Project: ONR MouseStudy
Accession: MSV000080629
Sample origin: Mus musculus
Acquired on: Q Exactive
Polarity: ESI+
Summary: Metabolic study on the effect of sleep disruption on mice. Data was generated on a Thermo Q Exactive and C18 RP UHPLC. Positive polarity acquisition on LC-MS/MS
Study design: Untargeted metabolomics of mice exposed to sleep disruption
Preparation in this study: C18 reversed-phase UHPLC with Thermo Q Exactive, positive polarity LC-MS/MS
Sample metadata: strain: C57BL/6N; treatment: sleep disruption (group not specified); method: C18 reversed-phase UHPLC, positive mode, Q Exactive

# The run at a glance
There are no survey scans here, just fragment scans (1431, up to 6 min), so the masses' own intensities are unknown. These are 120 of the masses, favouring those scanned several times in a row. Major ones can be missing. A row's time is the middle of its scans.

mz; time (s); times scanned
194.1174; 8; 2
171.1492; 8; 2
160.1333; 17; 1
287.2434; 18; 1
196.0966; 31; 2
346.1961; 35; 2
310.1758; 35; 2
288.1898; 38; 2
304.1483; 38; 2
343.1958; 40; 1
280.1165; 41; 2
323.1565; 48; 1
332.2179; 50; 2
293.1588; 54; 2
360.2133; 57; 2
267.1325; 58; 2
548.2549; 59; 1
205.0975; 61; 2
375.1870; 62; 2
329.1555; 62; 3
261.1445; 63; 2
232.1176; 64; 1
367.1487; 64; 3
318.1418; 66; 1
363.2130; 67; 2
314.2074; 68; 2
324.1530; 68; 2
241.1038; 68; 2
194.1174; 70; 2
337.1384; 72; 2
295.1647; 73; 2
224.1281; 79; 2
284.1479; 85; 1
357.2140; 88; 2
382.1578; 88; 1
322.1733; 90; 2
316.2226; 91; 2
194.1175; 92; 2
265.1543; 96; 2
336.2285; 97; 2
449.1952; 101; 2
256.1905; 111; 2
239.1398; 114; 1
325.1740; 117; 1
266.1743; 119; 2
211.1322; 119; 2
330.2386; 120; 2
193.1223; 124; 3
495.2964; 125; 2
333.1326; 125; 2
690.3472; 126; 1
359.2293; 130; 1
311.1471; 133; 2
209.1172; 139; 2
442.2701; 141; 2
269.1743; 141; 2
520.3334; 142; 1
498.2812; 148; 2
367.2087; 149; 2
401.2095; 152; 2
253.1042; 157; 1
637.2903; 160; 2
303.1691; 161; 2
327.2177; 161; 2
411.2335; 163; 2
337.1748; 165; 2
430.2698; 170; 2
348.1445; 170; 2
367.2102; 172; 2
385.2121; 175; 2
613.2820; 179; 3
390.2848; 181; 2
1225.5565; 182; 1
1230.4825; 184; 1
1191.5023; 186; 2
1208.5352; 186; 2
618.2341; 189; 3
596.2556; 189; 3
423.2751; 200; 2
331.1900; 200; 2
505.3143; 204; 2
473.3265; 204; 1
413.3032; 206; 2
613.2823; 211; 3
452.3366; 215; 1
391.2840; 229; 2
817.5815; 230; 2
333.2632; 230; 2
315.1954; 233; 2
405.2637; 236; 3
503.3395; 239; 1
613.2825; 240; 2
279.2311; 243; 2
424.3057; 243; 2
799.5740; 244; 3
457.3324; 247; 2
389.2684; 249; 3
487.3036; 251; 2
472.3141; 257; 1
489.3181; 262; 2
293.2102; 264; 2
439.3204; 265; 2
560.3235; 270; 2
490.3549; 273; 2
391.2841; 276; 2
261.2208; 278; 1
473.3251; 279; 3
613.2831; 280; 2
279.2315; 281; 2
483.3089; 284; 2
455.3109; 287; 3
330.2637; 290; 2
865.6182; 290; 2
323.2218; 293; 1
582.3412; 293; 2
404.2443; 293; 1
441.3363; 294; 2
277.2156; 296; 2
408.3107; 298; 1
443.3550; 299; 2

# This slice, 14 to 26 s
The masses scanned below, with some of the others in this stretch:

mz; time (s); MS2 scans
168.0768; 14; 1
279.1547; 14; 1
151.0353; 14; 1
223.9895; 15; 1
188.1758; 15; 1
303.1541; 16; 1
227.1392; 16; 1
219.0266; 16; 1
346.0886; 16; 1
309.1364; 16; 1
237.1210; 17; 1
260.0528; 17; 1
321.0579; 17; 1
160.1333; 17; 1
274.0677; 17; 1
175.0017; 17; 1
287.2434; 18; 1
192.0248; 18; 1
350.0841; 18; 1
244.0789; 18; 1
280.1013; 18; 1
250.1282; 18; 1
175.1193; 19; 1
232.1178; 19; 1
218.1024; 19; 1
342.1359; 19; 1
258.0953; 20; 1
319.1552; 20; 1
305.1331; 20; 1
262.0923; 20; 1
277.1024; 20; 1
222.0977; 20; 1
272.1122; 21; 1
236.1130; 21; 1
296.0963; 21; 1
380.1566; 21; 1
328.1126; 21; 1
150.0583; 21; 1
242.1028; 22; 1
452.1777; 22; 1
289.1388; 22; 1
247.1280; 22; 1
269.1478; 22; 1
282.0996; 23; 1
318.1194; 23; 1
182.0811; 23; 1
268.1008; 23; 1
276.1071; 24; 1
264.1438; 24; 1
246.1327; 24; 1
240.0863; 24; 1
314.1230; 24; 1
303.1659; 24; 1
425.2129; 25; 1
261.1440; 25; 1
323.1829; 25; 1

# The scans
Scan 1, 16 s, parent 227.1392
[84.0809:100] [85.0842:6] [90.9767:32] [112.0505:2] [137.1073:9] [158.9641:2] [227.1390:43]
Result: Likely formula C11H18N2O3 ([M+H]+, ion C11H19N2O3+). Confidence 0.89. Likely class: Carboxylic acids and derivatives. This scan alone may not settle the call.
Peak formulas, by exact mass: 84.0809: C5H10N+ | 137.1073: C8H13N2+ (C3H6O3 lost) | 227.1390: precursor

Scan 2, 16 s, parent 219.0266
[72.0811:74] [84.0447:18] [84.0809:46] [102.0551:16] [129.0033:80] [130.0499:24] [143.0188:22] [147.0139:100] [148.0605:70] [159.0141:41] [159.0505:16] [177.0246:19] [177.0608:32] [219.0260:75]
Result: By mass alone: 130.0499 C5H8NO3+, 102.0551 C4H8NO2+, 84.0447 C4H6NO+. Commonly read as 84.0447 (glutamate or glutamine fragment), though other structures fit. No formula scored well. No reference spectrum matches.

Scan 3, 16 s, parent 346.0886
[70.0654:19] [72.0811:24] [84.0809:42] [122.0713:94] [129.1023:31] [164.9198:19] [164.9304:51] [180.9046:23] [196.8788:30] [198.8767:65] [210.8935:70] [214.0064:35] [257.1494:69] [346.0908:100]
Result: By mass alone: 129.1023 C6H13N2O+, 84.0809 C5H10N+, 72.0811 C4H10N+, 70.0654 C4H8N+. Commonly read as 84.0809 (lysine or pipecolate immonium), 70.0654 (proline immonium), though other structures fit. No formula scored well. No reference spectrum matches.

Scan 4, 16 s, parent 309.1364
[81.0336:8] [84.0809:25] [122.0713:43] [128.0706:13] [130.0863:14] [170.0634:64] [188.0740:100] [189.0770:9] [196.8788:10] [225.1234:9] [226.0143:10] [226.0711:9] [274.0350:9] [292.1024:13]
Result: Likely Cc1ncc(C[n+]2c(CCO)sc(CCO)c2C)c(N)n1 (C14H21N4O2S, [M]+). Confidence 0.71.
Peak formulas, by exact mass: 81.0336: C5H5O+ | 84.0809: C5H10N+ | 122.0713: C6H8N3+ from *Cc1cnc(C)nc1N | 128.0706: C6H10NO2+ | 130.0863: C6H12NO2+ | 170.0634: C8H12NOS+ | 188.0740: C8H14NO2S+
Candidates for C14H21N4O2S [M]+, with the chance of each: 0.71 Cc1ncc(C[n+]2c(CCO)sc(CCO)c2C)c(N)n1 | 0.29 other

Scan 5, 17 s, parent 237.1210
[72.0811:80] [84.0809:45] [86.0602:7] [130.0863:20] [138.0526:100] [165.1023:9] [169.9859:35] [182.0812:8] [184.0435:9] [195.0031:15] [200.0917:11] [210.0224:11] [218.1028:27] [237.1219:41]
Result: Likely formula C10H18N2O3 ([M+Na]+, ion C10H18N2NaO3+). Confidence 0.92. Likely class: Carboxylic acids and derivatives.
Peak formulas, by exact mass: 72.0811: C4H10N+ | 84.0809: C5H10N+ | 86.0602: C4H8NO+ | 130.0863: C6H12NO2+ | 138.0526: C5H9NNaO2+ (C5H9NO lost) | 165.1023: C9H13N2O+ | 182.0812: C9H12NO3+ | 237.1219: precursor

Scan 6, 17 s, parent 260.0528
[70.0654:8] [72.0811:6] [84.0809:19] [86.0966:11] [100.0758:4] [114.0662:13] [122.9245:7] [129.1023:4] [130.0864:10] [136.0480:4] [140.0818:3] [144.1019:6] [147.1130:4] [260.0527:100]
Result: Likely formula C8H15NO6 ([M+K]+, ion C8H15KNO6+). This ion alone may not settle the call. Confidence 0.71.
Peak formulas, by exact mass: 70.0654: C4H8N+ | 72.0811: C4H10N+ | 84.0809: C5H10N+ | 86.0966: C5H12N+ | 100.0758: C5H10NO+ | 130.0864: C6H12NO2+ | 260.0527: precursor

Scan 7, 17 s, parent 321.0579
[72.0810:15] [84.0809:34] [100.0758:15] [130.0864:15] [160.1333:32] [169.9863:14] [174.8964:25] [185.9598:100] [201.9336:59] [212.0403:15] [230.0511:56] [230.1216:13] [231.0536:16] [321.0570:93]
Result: By mass alone: 130.0864 C6H12NO2+, 100.0758 C5H10NO+, 84.0809 C5H10N+, 72.0810 C4H10N+. Commonly read as 84.0809 (lysine or pipecolate immonium), though other structures fit. No formula scored well. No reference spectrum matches.

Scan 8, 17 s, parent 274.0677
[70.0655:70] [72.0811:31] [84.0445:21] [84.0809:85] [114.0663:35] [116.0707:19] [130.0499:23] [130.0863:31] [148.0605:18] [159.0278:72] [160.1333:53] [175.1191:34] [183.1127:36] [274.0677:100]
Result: By mass alone: 130.0863 C6H12NO2+, 130.0499 C5H8NO3+, 116.0707 C5H10NO2+, 84.0809 C5H10N+, 84.0445 C4H6NO+, 72.0811 C4H10N+, 70.0655 C4H8N+. Commonly read as 84.0809 (lysine or pipecolate immonium), 84.0445 (glutamate or glutamine fragment), 70.0655 (proline immonium), though other structures fit. No formula scored well. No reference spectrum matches.

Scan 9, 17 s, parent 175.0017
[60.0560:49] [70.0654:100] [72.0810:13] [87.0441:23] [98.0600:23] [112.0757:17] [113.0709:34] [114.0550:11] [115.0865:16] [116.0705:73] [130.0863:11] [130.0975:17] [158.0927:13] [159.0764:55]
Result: No formula scored well. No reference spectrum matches.

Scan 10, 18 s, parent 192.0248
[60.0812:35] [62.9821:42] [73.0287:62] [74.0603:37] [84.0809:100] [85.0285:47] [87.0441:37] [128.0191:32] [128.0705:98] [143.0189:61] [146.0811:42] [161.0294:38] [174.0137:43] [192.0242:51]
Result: Losses from the precursor: H2O to 174.0137, C5H7NO3 to 62.9821. No formula scored well. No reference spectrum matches.

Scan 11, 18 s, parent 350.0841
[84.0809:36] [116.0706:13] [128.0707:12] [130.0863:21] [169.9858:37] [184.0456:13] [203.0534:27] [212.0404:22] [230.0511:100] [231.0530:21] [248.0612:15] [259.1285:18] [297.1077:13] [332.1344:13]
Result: By mass alone: 130.0863 C6H12NO2+, 128.0707 C6H10NO2+, 116.0706 C5H10NO2+, 84.0809 C5H10N+. Commonly read as 84.0809 (lysine or pipecolate immonium), though other structures fit. No formula scored well. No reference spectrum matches.

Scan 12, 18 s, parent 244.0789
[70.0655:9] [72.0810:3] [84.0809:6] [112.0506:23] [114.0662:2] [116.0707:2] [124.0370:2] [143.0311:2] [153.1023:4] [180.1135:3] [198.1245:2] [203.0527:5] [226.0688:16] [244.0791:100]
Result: Elutes with scan 6, and together they fit one molecule, C8H15NO6, as [M+K]+ there and [M+Na]+ here. So this ion is probably C8H15NNaO6+.
Peak formulas, by exact mass: 70.0655: C4H8N+ | 72.0810: C4H10N+ | 84.0809: C5H10N+ | 116.0707: C5H10NO2+ | 124.0370: C4H7NNaO2+ | 143.0311: C4H8NaO4+ | 203.0527: C6H12NaO6+ (C2H3N lost) | 226.0688: C8H13NNaO5+ (H2O lost) | 244.0791: precursor
Candidates for C8H15NO6 [M+Na]+, with the chance of each: 0.47 N-acetylglucosamine, CC(=O)NC1C(O)OC(CO)C(O)C1O | 0.07 N-Acetyl-D-Mannosamine, CC(=O)NC(C=O)C(O)C(O)C(O)CO | 0.07 CN(C=O)C1C(O)OC(CO)C(O)C1O | 0.39 other

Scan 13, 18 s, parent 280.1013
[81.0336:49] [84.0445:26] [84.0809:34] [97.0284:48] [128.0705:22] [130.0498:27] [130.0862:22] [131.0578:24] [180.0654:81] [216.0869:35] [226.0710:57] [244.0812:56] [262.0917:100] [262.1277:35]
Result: Tentative composition C10H18NO8+. This scan alone may not settle the call. Confidence 0.74.
Peak formulas, by exact mass: 81.0336: C5H5O+ | 84.0445: C4H6NO+ | 84.0809: C5H10N+ | 97.0284: C5H5O2+ | 128.0705: C6H10NO2+ | 130.0498: C5H8NO3+ | 130.0862: C6H12NO2+ | 180.0654: C9H10NO3+ | 216.0869: C9H14NO5+ (CH2O2 + H2O lost) | 226.0710: C10H12NO5+ (3 H2O lost) | 244.0812: C10H14NO6+ (2 H2O lost) | 262.0917: C10H16NO7+ (H2O lost)

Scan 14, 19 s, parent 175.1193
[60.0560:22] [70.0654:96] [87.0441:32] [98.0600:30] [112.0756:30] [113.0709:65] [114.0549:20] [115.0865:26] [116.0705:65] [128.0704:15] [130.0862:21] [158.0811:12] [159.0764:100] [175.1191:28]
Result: Ion formula C6H15N4O2+; adduct and structure open. Confidence 1.00. Likely class: Carboxylic acids and derivatives. May be an in-source fragment.
Peak formulas, by exact mass: 70.0654: C4H8N+ | 87.0441: C4H7O2+ (C2H8N4 lost) | 98.0600: C5H8NO+ (CH7N3O lost) | 113.0709: C5H9N2O+ (CH6N2O lost) | 114.0549: C5H8NO2+ (CH7N3 lost) | 115.0865: C5H11N2O+ (CH4N2O lost) | 116.0705: C5H10NO2+ (CH5N3 lost) | 175.1191: precursor

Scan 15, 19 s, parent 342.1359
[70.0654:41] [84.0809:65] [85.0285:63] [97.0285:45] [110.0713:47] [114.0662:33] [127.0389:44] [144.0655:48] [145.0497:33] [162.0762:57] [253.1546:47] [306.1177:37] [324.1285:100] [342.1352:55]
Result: By mass alone: 144.0655 C6H10NO3+, 97.0285 C5H5O2+, 85.0285 C4H5O2+, 84.0809 C5H10N+, 70.0654 C4H8N+. Commonly read as 84.0809 (lysine or pipecolate immonium), 70.0654 (proline immonium), though other structures fit. No formula scored well. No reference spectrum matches.

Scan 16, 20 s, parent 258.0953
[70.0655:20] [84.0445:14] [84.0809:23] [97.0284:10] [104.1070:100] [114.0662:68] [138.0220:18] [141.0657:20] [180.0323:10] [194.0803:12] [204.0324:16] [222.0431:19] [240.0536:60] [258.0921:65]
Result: Losses from the precursor: CH2O2 + H2O to 194.0803. By mass alone: 141.0657 C6H9N2O2+, 104.1070 C5H14NO+, 84.0809 C5H10N+, 84.0445 C4H6NO+, 70.0655 C4H8N+. Commonly read as 104.1070 (choline), 84.0809 (lysine or pipecolate immonium), 70.0655 (proline immonium), though other structures fit. No formula scored well. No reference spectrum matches.

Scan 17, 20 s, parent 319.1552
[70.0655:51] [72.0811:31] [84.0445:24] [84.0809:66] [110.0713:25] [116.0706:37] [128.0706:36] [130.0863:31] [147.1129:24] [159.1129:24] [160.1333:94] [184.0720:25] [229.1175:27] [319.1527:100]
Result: Ranked ion formulas (unconfirmed): C11H23N6O3S+, score 0.57. If right, neutral C11H22N6O3S, [M+H]+. Under C11H23N6O3S+: peaks explained: 160.1333 C8H18NO2+, 159.1129 C7H15N2O2+, 147.1129 C6H15N2O2+, 130.0863 C6H12NO2+, 128.0706 C6H10NO2+, 116.0706 C5H10NO2+, 110.0713 C5H8N3+, 84.0809 C5H10N+, 84.0445 C4H6NO+, 72.0811 C4H10N+, 70.0655 C4H8N+. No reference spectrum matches.

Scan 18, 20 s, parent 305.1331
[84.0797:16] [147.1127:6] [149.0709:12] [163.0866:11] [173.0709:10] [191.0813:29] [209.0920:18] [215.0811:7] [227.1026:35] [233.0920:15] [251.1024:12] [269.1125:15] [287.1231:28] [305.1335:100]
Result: Likely Deoxyfructosazine, OCC(O)C(O)Cc1cnc(C(O)C(O)C(O)CO)cn1 or a close isomer (C12H20N2O7, [M+H]+). Confidence 0.73.
Peak formulas, by exact mass: 147.1127: C6H15N2O2+ | 149.0709: C8H9N2O+ | 163.0866: C9H11N2O+ | 173.0709: C10H9N2O+ | 191.0813: C10H11N2O2+ | 209.0920: C10H13N2O3+ | 215.0811: C12H11N2O2+ | 227.1026: C10H15N2O4+ (C2H6O3 lost) | 233.0920: C12H13N2O3+ | 251.1024: C12H15N2O4+ (3 H2O lost) | 269.1125: C12H17N2O5+ (2 H2O lost) | 287.1231: C12H19N2O6+ (H2O lost) | 305.1335: precursor
Candidates for C12H20N2O7 [M+H]+, with the chance of each: 0.11 Deoxyfructosazine, OCC(O)C(O)Cc1cnc(C(O)C(O)C(O)CO)cn1 | 0.11 OCC(O)C(O)Cc1cncc(C(O)C(O)C(O)CO)n1 | 0.78 other

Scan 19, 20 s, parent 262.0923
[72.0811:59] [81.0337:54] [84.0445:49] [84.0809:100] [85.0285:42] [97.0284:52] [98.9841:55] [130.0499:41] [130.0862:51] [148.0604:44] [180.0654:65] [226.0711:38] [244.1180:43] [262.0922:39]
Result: Tentative composition C10H16NO7+. Confidence 0.88. Likely class: Carboxylic acids and derivatives.
Peak formulas, by exact mass: 72.0811: C4H10N+ | 81.0337: C5H5O+ | 84.0445: C4H6NO+ | 84.0809: C5H10N+ | 85.0285: C4H5O2+ | 97.0284: C5H5O2+ | 130.0499: C5H8NO3+ | 130.0862: C6H12NO2+ | 148.0604: C5H10NO4+ | 180.0654: C9H10NO3+ | 226.0711: C10H12NO5+ (2 H2O lost) | 262.0922: precursor

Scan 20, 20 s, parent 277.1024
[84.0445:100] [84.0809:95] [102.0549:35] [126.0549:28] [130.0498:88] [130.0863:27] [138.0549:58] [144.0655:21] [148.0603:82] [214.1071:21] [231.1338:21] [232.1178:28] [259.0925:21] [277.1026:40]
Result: [M+H]+ of C10H16N2O7; best candidate, uncertain: .gamma.-Glutamyl-L-glutamic Acid, NC(CCC(=O)NC(CCC(=O)O)C(=O)O)C(=O)O. Confidence 0.52. Likely class: Carboxylic acids and derivatives.
Peak formulas, by exact mass: 84.0445: C4H6NO+ | 84.0809: C5H10N+ | 102.0549: C4H8NO2+ | 126.0549: C6H8NO2+ | 130.0498: C5H8NO3+ | 130.0863: C6H12NO2+ | 138.0549: C7H8NO2+ | 144.0655: C6H10NO3+ | 148.0603: C5H10NO4+ | 259.0925: C10H15N2O6+ (H2O lost) | 277.1026: precursor
Candidates for C10H16N2O7 [M+H]+, with the chance of each: 0.52 .gamma.-Glutamyl-L-glutamic Acid, NC(CCC(=O)NC(CCC(=O)O)C(=O)O)C(=O)O | 0.09 Glu-glu, NC(CCC(=O)O)C(=O)NC(CCC(=O)O)C(=O)O | 0.39 other

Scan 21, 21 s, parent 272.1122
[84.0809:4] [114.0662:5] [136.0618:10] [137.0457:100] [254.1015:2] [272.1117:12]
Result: Tentative composition C12H18NO6+. This scan alone may not settle the call.

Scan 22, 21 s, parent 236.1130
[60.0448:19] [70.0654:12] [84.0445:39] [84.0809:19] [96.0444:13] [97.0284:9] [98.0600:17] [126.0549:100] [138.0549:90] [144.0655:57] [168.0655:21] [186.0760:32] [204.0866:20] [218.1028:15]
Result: Likely Methyl 2-acetamido-2-deoxy-glucopyranoside, COC1OC(CO)C(O)C(O)C1NC(C)=O or a close isomer (C9H17NO6, [M+H]+). Confidence 0.82. Likely class: Organooxygen compounds.
Peak formulas, by exact mass: 60.0448: C2H6NO+ | 70.0654: C4H8N+ | 84.0445: C4H6NO+ | 84.0809: C5H10N+ | 96.0444: C5H6NO+ | 97.0284: C5H5O2+ | 98.0600: C5H8NO+ | 126.0549: C6H8NO2+ | 138.0549: C7H8NO2+ | 144.0655: C6H10NO3+ (C3H8O3 lost) | 168.0655: C8H10NO3+ | 186.0760: C8H12NO4+ | 204.0866: C8H14NO5+ (CH4O lost) | 218.1028: C9H16NO5+ (H2O lost)
Candidates for C9H17NO6 [M+H]+, with the chance of each: 0.29 Methyl 2-acetamido-2-deoxy-glucopyranoside, COC1OC(CO)C(O)C(O)C1NC(C)=O | 0.04 COC1OC(CO)C(O)C(NC(C)=O)C1O | 0.03 COC1OC(C(O)CO)C(O)C1NC(C)=O | 0.64 other

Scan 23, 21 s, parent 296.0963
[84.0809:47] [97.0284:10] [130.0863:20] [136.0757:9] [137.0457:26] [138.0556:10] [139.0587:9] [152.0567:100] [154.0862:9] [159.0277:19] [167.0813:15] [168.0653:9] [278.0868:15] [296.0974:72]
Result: Ion formula C10H18NO9+; adduct and structure open. This scan alone may not settle the call.

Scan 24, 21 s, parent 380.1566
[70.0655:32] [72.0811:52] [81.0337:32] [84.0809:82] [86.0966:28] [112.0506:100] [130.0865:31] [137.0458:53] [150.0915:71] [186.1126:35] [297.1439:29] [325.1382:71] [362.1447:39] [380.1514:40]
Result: By mass alone: 150.0915 C9H12NO+, 130.0865 C6H12NO2+, 86.0966 C5H12N+, 84.0809 C5H10N+, 81.0337 C5H5O+, 72.0811 C4H10N+, 70.0655 C4H8N+. Commonly read as 86.0966 (leucine or isoleucine immonium), 84.0809 (lysine or pipecolate immonium), 70.0655 (proline immonium), though other structures fit. No formula scored well. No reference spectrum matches.

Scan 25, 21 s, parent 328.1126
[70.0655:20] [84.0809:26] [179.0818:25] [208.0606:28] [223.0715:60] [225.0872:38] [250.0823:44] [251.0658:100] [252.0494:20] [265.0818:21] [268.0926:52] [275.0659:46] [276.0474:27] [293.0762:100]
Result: Reads as metal adduct ion. Confidence 0.56.

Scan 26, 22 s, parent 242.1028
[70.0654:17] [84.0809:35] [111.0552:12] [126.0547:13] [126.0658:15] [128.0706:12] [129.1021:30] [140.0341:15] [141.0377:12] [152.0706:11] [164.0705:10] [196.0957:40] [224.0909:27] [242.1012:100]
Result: Likely formula C11H15NO5 ([M+H]+, ion C11H16NO5+). Confidence 0.76.
Peak formulas, by exact mass: 70.0654: C4H8N+ | 84.0809: C5H10N+ | 126.0547: C6H8NO2+ | 128.0706: C6H10NO2+ | 140.0341: C6H6NO3+ | 152.0706: C8H10NO2+ (C3H6O3 lost) | 164.0705: C9H10NO2+ (C2H6O3 lost) | 196.0957: C10H14NO3+ (CH2O2 lost) | 224.0909: C11H14NO4+ (H2O lost) | 242.1012: precursor

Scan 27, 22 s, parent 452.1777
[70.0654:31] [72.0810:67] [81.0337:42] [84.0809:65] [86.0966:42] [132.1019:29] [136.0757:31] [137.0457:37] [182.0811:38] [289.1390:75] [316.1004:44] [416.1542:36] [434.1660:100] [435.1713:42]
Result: Tentative composition C18H30NO12+. This scan alone may not settle the call. Confidence 0.80.
Peak formulas, by exact mass: 70.0654: C4H8N+ | 72.0810: C4H10N+ | 81.0337: C5H5O+ | 84.0809: C5H10N+ | 86.0966: C5H12N+ | 132.1019: C6H14NO2+ | 136.0757: C8H10NO+ | 182.0811: C9H12NO3+ | 416.1542: C18H26NO10+ (2 H2O lost) | 434.1660: C18H28NO11+ (H2O lost)

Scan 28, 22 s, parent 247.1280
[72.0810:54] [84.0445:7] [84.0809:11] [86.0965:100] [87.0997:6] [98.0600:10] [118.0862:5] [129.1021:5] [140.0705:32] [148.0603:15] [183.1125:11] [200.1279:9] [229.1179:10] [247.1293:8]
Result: Likely formula C10H18N2O5 ([M+H]+, ion C10H19N2O5+). Confidence 0.96. Likely class: Carboxylic acids and derivatives.
Peak formulas, by exact mass: 72.0810: C4H10N+ | 84.0445: C4H6NO+ | 84.0809: C5H10N+ | 86.0965: C5H12N+ | 98.0600: C5H8NO+ | 118.0862: C5H12NO2+ | 129.1021: C6H13N2O+ | 140.0705: C7H10NO2+ | 148.0603: C5H10NO4+ (C5H9NO lost) | 183.1125: C9H15N2O2+ (CH2O2 + H2O lost) | 229.1179: C10H17N2O4+ (H2O lost) | 247.1293: precursor
Candidates for C10H18N2O5 [M+H]+, with the chance of each: 0.13 Ile-Asp, CCC(C)C(N)C(=O)NC(CC(=O)O)C(=O)O | 0.11 Leu-Asp, CC(C)CC(N)C(=O)NC(CC(=O)O)C(=O)O | 0.07 Asp-Ile, CCC(C)C(NC(=O)C(N)CC(=O)O)C(=O)O | 0.69 other

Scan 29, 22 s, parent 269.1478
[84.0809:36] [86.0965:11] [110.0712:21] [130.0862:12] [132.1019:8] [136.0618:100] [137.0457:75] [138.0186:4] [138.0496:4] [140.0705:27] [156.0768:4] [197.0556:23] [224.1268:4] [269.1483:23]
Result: By mass alone: 110.0712 C5H8N3+, 86.0965 C5H12N+, 84.0809 C5H10N+. Commonly read as 110.0712 (histidine immonium), 84.0809 (lysine or pipecolate immonium), though other structures fit. No formula scored well. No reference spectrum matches.

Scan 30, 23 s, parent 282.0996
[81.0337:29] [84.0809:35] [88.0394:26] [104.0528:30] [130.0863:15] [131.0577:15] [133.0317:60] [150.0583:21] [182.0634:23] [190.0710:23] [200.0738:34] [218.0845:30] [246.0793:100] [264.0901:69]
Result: Likely formula C10H19NO6S ([M+H]+, ion C10H20NO6S+). Confidence 0.86.
Peak formulas, by exact mass: 81.0337: C5H5O+ | 84.0809: C5H10N+ | 88.0394: C3H6NO2+ | 104.0528: C4H10NS+ | 130.0863: C6H12NO2+ | 133.0317: C5H9O2S+ | 150.0583: C5H12NO2S+ | 182.0634: C9H12NOS+ | 190.0710: C7H12NO5+ (C3H8OS lost) | 200.0738: C9H14NO2S+ | 218.0845: C9H16NO3S+ (CH2O2 + H2O lost) | 246.0793: C10H16NO4S+ (2 H2O lost) | 264.0901: C10H18NO5S+ (H2O lost)
Candidates for C10H19NO6S [M+H]+, with the chance of each: 0.12 CSCCC(NCC(=O)C(O)C(O)CO)C(=O)O | 0.88 other

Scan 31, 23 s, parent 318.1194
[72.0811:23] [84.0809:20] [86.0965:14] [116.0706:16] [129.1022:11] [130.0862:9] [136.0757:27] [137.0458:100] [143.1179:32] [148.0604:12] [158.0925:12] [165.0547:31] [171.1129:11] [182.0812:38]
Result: By mass alone: 171.1129 C8H15N2O2+, 136.0757 C8H10NO+, 116.0706 C5H10NO2+, 86.0965 C5H12N+, 84.0809 C5H10N+, 72.0811 C4H10N+. Commonly read as 136.0757 (tyrosine immonium), 84.0809 (lysine or pipecolate immonium), though other structures fit. Ranked ion formulas (unconfirmed): C14H16N5O4+, score 0.39. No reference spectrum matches.

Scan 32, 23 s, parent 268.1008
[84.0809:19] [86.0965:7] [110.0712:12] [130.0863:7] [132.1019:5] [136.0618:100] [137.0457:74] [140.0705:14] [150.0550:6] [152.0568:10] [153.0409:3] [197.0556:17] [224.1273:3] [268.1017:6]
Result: By mass alone: 110.0712 C5H8N3+, 86.0965 C5H12N+, 84.0809 C5H10N+. Commonly read as 84.0809 (lysine or pipecolate immonium), though other structures fit. No formula scored well. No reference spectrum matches.

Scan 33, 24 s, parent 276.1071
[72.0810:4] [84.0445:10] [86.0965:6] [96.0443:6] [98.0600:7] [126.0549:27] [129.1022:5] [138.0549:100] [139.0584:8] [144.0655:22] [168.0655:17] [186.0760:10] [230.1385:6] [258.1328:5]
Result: Likely N-Acetylmuramic Acid, CC(=O)NC1C(O)OC(CO)C(O)C1OC(C)C(=O)O (C11H19NO8, [M+H-H2O]+). Confidence 0.71. Likely class: Organooxygen compounds.
Peak formulas, by exact mass: 84.0445: C4H6NO+ | 86.0965: C5H12N+ | 96.0443: C5H6NO+ | 98.0600: C5H8NO+ | 126.0549: C6H8NO2+ | 138.0549: C7H8NO2+ | 144.0655: C6H10NO3+ | 168.0655: C8H10NO3+ | 186.0760: C8H12NO4+ (C3H6O3 lost)
Candidates, with the chance of each: 0.71 N-Acetylmuramic Acid, CC(=O)NC1C(O)OC(CO)C(O)C1OC(C)C(=O)O as [M+H-H2O]+ | 0.17 CC(O)=NC1C2OCC(O2)C(O)C1OC(C)C(=O)O as [M+H]+ | 0.12 other

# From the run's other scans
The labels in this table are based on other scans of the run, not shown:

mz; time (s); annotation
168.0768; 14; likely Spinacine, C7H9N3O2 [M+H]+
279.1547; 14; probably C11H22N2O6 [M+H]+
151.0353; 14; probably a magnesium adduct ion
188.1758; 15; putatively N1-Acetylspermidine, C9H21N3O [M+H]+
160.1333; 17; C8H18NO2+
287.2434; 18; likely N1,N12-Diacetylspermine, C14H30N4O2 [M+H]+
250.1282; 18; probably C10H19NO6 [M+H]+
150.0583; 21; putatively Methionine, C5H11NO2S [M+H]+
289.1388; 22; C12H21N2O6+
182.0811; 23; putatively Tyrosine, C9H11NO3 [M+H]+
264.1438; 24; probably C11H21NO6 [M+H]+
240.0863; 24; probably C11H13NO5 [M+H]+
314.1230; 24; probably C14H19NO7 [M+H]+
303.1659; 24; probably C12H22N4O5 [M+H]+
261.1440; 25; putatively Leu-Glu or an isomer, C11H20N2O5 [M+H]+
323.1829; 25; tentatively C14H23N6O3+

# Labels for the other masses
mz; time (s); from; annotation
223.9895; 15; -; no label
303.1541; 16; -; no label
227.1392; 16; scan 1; probably C11H18N2O3 [M+H]+
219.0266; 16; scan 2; no label
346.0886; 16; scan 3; no label
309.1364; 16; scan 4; likely Cc1ncc(C[n+]2c(CCO)sc(CCO)c2C)c(N)n1, C14H21N4O2S [M]+
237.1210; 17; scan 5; probably C10H18N2O3 [M+Na]+
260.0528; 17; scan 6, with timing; probably [M+K]+ of the molecule that gives 244.0789 (C8H15NO6)
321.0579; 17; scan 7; no label
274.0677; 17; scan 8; no label
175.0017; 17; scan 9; no label
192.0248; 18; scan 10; no label
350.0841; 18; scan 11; no label
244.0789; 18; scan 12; probably C8H15NO6 [M+Na]+
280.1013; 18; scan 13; tentatively C10H18NO8+
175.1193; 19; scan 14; C6H15N4O2+
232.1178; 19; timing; probably [M+H-H2O]+ of the molecule that gives 250.1282 (C10H19NO6)
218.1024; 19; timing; probably [M+H-H2O]+ of the molecule that gives 236.1130 (likely Methyl 2-acetamido-2-deoxy-glucopyranoside or an isomer)
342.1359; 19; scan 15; no label
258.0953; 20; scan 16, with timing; probably [M+Na]+ of the molecule that gives 236.1130 (likely Methyl 2-acetamido-2-deoxy-glucopyranoside or an isomer)
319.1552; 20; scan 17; no label
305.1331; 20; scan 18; likely Deoxyfructosazine or an isomer, C12H20N2O7 [M+H]+
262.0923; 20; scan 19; tentatively C10H16NO7+
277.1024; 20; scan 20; tentatively .gamma.-Glutamyl-L-glutamic Acid, C10H16N2O7 [M+H]+
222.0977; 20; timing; probably [M+H]+ of the molecule that gives 244.0789 (C8H15NO6)
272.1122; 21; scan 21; tentatively C12H18NO6+
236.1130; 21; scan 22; likely Methyl 2-acetamido-2-deoxy-glucopyranoside or an isomer, C9H17NO6 [M+H]+
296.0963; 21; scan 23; probably C10H18NO9+
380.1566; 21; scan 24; no label
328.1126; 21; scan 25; probably a metal adduct ion
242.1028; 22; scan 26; probably C11H15NO5 [M+H]+
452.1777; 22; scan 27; tentatively C18H30NO12+
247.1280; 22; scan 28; probably C10H18N2O5 [M+H]+
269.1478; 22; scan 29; no label
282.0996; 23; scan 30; probably C10H19NO6S [M+H]+
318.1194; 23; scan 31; no label
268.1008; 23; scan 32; no label
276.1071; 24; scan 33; likely N-Acetylmuramic Acid, C11H19NO8 [M+H-H2O]+
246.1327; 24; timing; probably [M+H-H2O]+ of the molecule that gives 264.1438 (C11H21NO6)
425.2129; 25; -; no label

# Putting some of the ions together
- At 18 s, 3 masses probably come from one molecule, C8H15NO6: 244.0789 [M+Na]+, 222.0977 [M+H]+ and 260.0528 [M+K]+.
- At 18 s, 2 masses probably come from one molecule, C10H19NO6: 250.1282 [M+H]+ and 232.1178 [M+H-H2O]+.
- At 21 s, 3 masses probably come from one molecule, likely Methyl 2-acetamido-2-deoxy-glucopyranoside or an isomer (C9H17NO6): 236.1130 [M+H]+, 258.0953 [M+Na]+ and 218.1024 [M+H-H2O]+.
- At 24 s, 2 masses probably come from one molecule, C11H21NO6: 264.1438 [M+H]+ and 246.1327 [M+H-H2O]+.